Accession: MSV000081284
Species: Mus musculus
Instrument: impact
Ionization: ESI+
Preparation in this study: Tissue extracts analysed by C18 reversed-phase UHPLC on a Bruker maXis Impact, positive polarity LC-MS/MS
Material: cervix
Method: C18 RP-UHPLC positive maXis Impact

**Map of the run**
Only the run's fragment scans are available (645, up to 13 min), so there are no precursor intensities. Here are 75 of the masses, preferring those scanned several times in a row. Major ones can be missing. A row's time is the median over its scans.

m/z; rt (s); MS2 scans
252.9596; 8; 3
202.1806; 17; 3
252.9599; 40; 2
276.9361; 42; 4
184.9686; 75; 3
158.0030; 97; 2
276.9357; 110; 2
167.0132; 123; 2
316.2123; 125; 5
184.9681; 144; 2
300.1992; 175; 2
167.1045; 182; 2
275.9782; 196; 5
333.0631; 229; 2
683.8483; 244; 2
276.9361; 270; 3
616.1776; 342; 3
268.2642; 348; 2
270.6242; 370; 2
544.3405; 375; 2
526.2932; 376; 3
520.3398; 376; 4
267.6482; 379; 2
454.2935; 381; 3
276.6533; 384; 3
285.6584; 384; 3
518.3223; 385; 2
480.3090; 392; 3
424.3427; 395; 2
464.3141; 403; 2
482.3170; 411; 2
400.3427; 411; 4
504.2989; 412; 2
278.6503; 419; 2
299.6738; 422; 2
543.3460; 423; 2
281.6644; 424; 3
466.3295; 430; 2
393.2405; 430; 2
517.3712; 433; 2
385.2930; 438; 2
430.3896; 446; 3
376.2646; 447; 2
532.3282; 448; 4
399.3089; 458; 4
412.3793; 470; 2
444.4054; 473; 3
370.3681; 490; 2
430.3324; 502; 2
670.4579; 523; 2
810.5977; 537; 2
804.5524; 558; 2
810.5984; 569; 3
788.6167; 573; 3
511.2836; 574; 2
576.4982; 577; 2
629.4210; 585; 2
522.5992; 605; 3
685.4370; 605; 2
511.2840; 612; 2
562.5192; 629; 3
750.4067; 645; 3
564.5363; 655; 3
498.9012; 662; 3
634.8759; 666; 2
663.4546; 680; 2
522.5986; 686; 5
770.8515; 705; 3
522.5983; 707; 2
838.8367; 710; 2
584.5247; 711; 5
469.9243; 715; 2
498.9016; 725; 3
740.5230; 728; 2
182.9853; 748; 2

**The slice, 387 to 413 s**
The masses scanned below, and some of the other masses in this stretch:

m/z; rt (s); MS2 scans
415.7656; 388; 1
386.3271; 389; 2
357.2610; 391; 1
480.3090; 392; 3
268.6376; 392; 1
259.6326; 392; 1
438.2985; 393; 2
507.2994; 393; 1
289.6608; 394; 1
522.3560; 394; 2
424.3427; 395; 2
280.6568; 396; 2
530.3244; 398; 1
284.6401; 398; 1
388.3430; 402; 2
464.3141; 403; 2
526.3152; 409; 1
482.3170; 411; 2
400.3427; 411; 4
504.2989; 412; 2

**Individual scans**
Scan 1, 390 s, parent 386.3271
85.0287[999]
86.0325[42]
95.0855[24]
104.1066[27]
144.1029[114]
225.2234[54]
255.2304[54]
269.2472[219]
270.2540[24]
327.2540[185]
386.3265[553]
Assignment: CAR 15:0, C22H43NO4, [M+H]+; acylcarnitine by its class-specific fragments.
Peaks:
  m/z 85.0287 C4H5O2+
  m/z 144.1029 C7H14NO2+
  m/z 269.2472 C17H33O2+
  m/z 327.2540 C19H35O4+ (loss of C3H9N)
  m/z 386.3265 C22H44NO4+ (precursor)

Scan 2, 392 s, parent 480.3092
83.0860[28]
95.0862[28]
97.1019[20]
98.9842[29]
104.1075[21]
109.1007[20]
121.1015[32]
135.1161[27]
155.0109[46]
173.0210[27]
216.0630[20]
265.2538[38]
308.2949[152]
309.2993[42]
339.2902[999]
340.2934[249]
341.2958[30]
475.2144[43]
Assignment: Fragments are those of a lysophosphatidylethanolamine. Mass fits LPE 18:1, C23H46NO7P, as [M+H]+.
Peaks:
  m/z 155.0109 C3H8O5P+
  m/z 308.2949 C20H38NO+
  m/z 339.2902 C21H39O3+

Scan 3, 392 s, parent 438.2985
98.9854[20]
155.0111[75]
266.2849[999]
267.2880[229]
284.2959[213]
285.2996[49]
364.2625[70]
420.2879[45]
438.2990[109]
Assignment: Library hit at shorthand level: LPE O-16:1 | C21H44NO6P | [M+H]+. Belongs to ether lysophosphatidylethanolamine.
Peaks:
  m/z 155.0111 C3H8O5P+
  m/z 266.2849 C18H36N+
  m/z 284.2959 C18H38NO+
  m/z 364.2625 C18H39NO4P+ (loss of C3H6O2)
  m/z 420.2879 C21H43NO5P+ (loss of H2O)
  m/z 438.2990 C21H45NO6P+ (precursor)

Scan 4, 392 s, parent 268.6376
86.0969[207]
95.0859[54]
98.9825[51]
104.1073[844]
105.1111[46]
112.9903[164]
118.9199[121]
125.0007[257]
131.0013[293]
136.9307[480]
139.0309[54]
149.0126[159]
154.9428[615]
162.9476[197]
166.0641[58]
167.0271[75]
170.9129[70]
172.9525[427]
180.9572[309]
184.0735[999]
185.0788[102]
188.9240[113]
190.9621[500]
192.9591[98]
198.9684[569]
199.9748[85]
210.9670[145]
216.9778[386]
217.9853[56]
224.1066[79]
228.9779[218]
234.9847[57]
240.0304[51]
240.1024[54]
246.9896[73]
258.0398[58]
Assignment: No confident match or formula.

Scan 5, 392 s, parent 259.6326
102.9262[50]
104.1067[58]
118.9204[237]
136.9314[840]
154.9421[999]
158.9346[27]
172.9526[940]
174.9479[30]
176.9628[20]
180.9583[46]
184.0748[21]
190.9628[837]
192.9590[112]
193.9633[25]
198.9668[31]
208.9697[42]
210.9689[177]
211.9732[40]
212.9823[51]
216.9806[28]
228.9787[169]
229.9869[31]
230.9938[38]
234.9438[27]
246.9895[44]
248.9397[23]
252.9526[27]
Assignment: Reads as inorganic or metal-containing ion. (p = 0.80)

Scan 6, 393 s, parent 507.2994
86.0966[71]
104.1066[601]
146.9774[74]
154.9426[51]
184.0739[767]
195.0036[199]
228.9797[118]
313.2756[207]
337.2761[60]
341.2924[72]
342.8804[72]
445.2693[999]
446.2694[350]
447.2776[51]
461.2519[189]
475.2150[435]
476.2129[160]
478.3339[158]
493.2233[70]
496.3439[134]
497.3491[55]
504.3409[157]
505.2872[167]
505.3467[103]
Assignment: Small ions: 104.1066 C5H14NO+, 86.0966 C5H12N+.

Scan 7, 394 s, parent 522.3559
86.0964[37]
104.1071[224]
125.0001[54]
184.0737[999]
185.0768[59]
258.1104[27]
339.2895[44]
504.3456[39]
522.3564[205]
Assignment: lysophosphatidylcholine; LPC 18:1; C26H52NO7P; [M+H]+.
Peaks:
  m/z 104.1071 C5H14NO+
  m/z 125.0001 C2H6O4P+
  m/z 184.0737 C5H15NO4P+
  m/z 339.2895 C21H39O3+
  m/z 522.3564 C26H53NO7P+ (precursor)

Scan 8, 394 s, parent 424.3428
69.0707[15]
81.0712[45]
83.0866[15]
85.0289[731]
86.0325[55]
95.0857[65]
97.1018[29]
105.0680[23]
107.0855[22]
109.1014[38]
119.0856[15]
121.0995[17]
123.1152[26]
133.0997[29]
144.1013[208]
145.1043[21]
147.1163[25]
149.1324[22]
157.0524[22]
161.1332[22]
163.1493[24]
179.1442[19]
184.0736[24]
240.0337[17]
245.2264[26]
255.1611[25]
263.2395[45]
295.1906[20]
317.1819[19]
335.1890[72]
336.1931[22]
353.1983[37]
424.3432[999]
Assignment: [M+H]+ of CAR 18:2, C25H45NO4 (rule-based lipid annotation). Double-bond position and branching are not determined.
Peaks:
  m/z 85.0289 C4H5O2+
  m/z 95.0857 C7H11+
  m/z 109.1014 C8H13+
  m/z 144.1013 C7H14NO2+
  m/z 424.3432 C25H46NO4+ (precursor)

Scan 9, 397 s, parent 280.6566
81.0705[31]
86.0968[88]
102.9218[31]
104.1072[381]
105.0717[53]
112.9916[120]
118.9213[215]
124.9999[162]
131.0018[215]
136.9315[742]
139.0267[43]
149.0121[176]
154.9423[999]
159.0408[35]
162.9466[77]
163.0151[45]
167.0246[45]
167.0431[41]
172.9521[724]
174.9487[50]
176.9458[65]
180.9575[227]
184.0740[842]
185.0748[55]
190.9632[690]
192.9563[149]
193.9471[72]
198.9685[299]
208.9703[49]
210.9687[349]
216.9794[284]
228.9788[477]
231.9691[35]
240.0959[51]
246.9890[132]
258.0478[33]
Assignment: Reads as inorganic or metal-containing ion. A better scan would help confirm this. (p = 0.70)

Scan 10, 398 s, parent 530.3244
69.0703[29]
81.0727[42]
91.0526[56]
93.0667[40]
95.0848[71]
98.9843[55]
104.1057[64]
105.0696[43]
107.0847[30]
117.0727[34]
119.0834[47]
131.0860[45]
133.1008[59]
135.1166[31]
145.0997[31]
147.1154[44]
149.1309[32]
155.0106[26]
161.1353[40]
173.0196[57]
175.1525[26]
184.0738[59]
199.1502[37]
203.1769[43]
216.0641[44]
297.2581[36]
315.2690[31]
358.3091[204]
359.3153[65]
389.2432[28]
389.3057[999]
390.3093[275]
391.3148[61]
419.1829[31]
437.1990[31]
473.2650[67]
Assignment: Composition C27H49NO7P+; not identified further. (p = 1.00). Class: Glycerophospholipids.
Peaks:
  m/z 95.0848 C7H11+
  m/z 98.9843 H4O4P+
  m/z 105.0696 C8H9+
  m/z 131.0860 C10H11+
  m/z 133.1008 C10H13+
  m/z 184.0738 C5H15NO4P+
  m/z 216.0641 C5H15NO6P+
  m/z 389.3057 C25H41O3+
  m/z 473.2650 C24H42O7P+ (loss of C3H7N)

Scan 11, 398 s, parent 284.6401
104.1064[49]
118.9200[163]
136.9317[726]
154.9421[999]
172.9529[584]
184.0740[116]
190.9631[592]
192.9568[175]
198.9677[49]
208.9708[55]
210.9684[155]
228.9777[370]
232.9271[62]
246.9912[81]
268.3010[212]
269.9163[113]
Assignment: Reads as inorganic or metal-containing ion. (p = 0.80)

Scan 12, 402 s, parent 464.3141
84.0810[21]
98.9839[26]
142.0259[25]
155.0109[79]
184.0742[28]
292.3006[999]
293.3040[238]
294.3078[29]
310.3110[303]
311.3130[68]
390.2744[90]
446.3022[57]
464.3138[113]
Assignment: Lipid LPE O-18:2 (C23H46NO6P, [M+H]+), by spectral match. (ether lysophosphatidylethanolamine).
Peaks:
  m/z 155.0109 C3H8O5P+
  m/z 292.3006 C20H38N+
  m/z 310.3110 C20H40NO+
  m/z 446.3022 C23H45NO5P+ (loss of H2O)
  m/z 464.3138 C23H47NO6P+ (precursor)

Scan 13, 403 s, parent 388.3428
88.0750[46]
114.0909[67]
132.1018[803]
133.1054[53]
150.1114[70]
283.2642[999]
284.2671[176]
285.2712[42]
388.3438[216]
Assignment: [M+H]+ of C22H45NO4; probably 2-[bis(2-hydroxyethyl)amino]ethyl hexadecanoate, CCCCCCCCCCCCCCCC(=O)OCCN(CCO)CCO or a near isomer. (p = 0.71). Class: Fatty Acyls.
Peaks:
  m/z 88.0750 C4H10NO+
  m/z 114.0909 C6H12NO+
  m/z 132.1018 C6H14NO2+
  m/z 283.2642 C18H35O2+
  m/z 388.3438 C22H46NO4+ (precursor)

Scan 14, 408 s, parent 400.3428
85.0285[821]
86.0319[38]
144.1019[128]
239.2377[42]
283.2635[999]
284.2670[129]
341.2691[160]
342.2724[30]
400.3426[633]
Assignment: CAR 16:0, C23H45NO4, [M+H]+; acylcarnitine by its class-specific fragments.
Peaks:
  m/z 85.0285 C4H5O2+
  m/z 144.1019 C7H14NO2+
  m/z 239.2377 C16H31O+
  m/z 283.2635 C18H35O2+
  m/z 341.2691 C20H37O4+ (loss of C3H9N)
  m/z 400.3426 C23H46NO4+ (precursor)

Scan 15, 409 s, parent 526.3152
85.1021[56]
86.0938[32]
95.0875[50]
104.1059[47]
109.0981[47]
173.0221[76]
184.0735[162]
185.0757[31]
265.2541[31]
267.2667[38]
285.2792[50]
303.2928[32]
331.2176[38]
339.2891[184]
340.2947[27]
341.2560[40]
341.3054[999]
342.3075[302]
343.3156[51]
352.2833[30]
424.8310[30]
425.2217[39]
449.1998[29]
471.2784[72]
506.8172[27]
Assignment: Tentatively the lipid LPS 18:0 (C24H48NO9P, [M+H]+). (p = 0.58).
Peaks:
  m/z 85.1021 C6H13+
  m/z 173.0221 C3H10O6P+
  m/z 184.0735 C5H15NO4P+
  m/z 285.2792 C18H37O2+
  m/z 339.2891 C21H39O3+
  m/z 341.3054 C21H41O3+

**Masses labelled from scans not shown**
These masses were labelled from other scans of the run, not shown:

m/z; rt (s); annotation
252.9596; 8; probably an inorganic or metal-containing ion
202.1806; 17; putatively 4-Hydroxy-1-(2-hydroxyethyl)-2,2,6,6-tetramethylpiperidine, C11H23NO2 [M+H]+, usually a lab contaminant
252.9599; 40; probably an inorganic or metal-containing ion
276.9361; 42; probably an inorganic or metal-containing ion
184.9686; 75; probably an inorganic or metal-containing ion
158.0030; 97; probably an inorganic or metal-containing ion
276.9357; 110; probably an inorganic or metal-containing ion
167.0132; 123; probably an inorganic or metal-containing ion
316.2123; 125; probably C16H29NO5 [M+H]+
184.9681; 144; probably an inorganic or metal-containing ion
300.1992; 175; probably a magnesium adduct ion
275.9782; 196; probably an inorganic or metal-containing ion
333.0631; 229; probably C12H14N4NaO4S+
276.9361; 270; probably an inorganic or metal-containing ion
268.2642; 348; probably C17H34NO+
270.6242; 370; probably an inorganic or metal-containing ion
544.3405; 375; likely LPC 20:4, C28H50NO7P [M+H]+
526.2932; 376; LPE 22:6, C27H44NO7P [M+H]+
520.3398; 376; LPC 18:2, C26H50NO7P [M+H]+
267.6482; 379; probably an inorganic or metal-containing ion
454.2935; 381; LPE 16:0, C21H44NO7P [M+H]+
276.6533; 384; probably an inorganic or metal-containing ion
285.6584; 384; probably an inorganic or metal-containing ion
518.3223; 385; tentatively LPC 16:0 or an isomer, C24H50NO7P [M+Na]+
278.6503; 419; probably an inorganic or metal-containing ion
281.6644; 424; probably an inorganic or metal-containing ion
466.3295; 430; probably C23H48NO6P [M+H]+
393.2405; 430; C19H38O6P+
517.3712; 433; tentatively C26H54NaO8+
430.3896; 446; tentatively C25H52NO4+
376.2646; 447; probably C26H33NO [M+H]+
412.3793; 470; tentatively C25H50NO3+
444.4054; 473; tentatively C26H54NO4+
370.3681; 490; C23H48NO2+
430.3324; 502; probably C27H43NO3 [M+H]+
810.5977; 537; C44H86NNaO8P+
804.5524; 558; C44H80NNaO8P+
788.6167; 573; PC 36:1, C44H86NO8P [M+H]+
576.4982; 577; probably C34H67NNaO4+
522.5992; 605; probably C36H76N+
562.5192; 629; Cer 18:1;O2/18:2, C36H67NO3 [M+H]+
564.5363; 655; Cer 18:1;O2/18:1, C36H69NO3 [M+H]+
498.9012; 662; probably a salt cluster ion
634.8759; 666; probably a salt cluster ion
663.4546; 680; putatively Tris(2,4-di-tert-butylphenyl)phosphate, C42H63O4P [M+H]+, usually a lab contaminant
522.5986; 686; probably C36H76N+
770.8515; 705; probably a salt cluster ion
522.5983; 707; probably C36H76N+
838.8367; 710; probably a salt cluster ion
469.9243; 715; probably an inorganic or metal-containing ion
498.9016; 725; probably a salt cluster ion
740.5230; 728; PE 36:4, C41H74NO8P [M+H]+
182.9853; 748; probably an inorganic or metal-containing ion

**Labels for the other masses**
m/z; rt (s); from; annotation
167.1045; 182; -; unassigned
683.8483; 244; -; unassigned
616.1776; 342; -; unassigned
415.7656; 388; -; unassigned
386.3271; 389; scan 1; CAR 15:0, C22H43NO4 [M+H]+
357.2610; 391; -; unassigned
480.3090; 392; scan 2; LPE 18:1, C23H46NO7P [M+H]+
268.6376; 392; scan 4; unassigned
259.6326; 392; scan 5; probably an inorganic or metal-containing ion
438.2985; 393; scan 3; putatively LPE O-16:1, C21H44NO6P [M+H]+
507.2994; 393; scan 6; unassigned
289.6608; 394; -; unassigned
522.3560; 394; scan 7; LPC 18:1, C26H52NO7P [M+H]+
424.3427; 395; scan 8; CAR 18:2, C25H45NO4 [M+H]+
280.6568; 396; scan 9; probably an inorganic or metal-containing ion
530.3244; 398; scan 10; C27H49NO7P+
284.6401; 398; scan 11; probably an inorganic or metal-containing ion
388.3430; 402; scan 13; likely 2-[bis(2-hydroxyethyl)amino]ethyl hexadecanoate or an isomer, C22H45NO4 [M+H]+, usually a lab contaminant
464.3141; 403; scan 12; putatively LPE O-18:2, C23H46NO6P [M+H]+
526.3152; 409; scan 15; tentatively LPS 18:0, C24H48NO9P [M+H]+
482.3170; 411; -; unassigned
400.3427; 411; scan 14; CAR 16:0, C23H45NO4 [M+H]+
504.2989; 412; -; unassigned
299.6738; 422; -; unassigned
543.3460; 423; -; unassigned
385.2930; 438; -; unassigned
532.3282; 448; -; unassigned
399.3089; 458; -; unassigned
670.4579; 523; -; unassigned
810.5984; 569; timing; probably [M+Na]+ of the molecule that gives 788.6167 (PC 36:1)
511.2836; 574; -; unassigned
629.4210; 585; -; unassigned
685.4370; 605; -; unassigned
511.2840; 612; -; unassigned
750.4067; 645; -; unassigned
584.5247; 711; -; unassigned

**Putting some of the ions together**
- At 573 s, 2 masses probably come from one molecule, PC 36:1 (C44H86NO8P): 788.6167 [M+H]+ and 810.5984 [M+Na]+.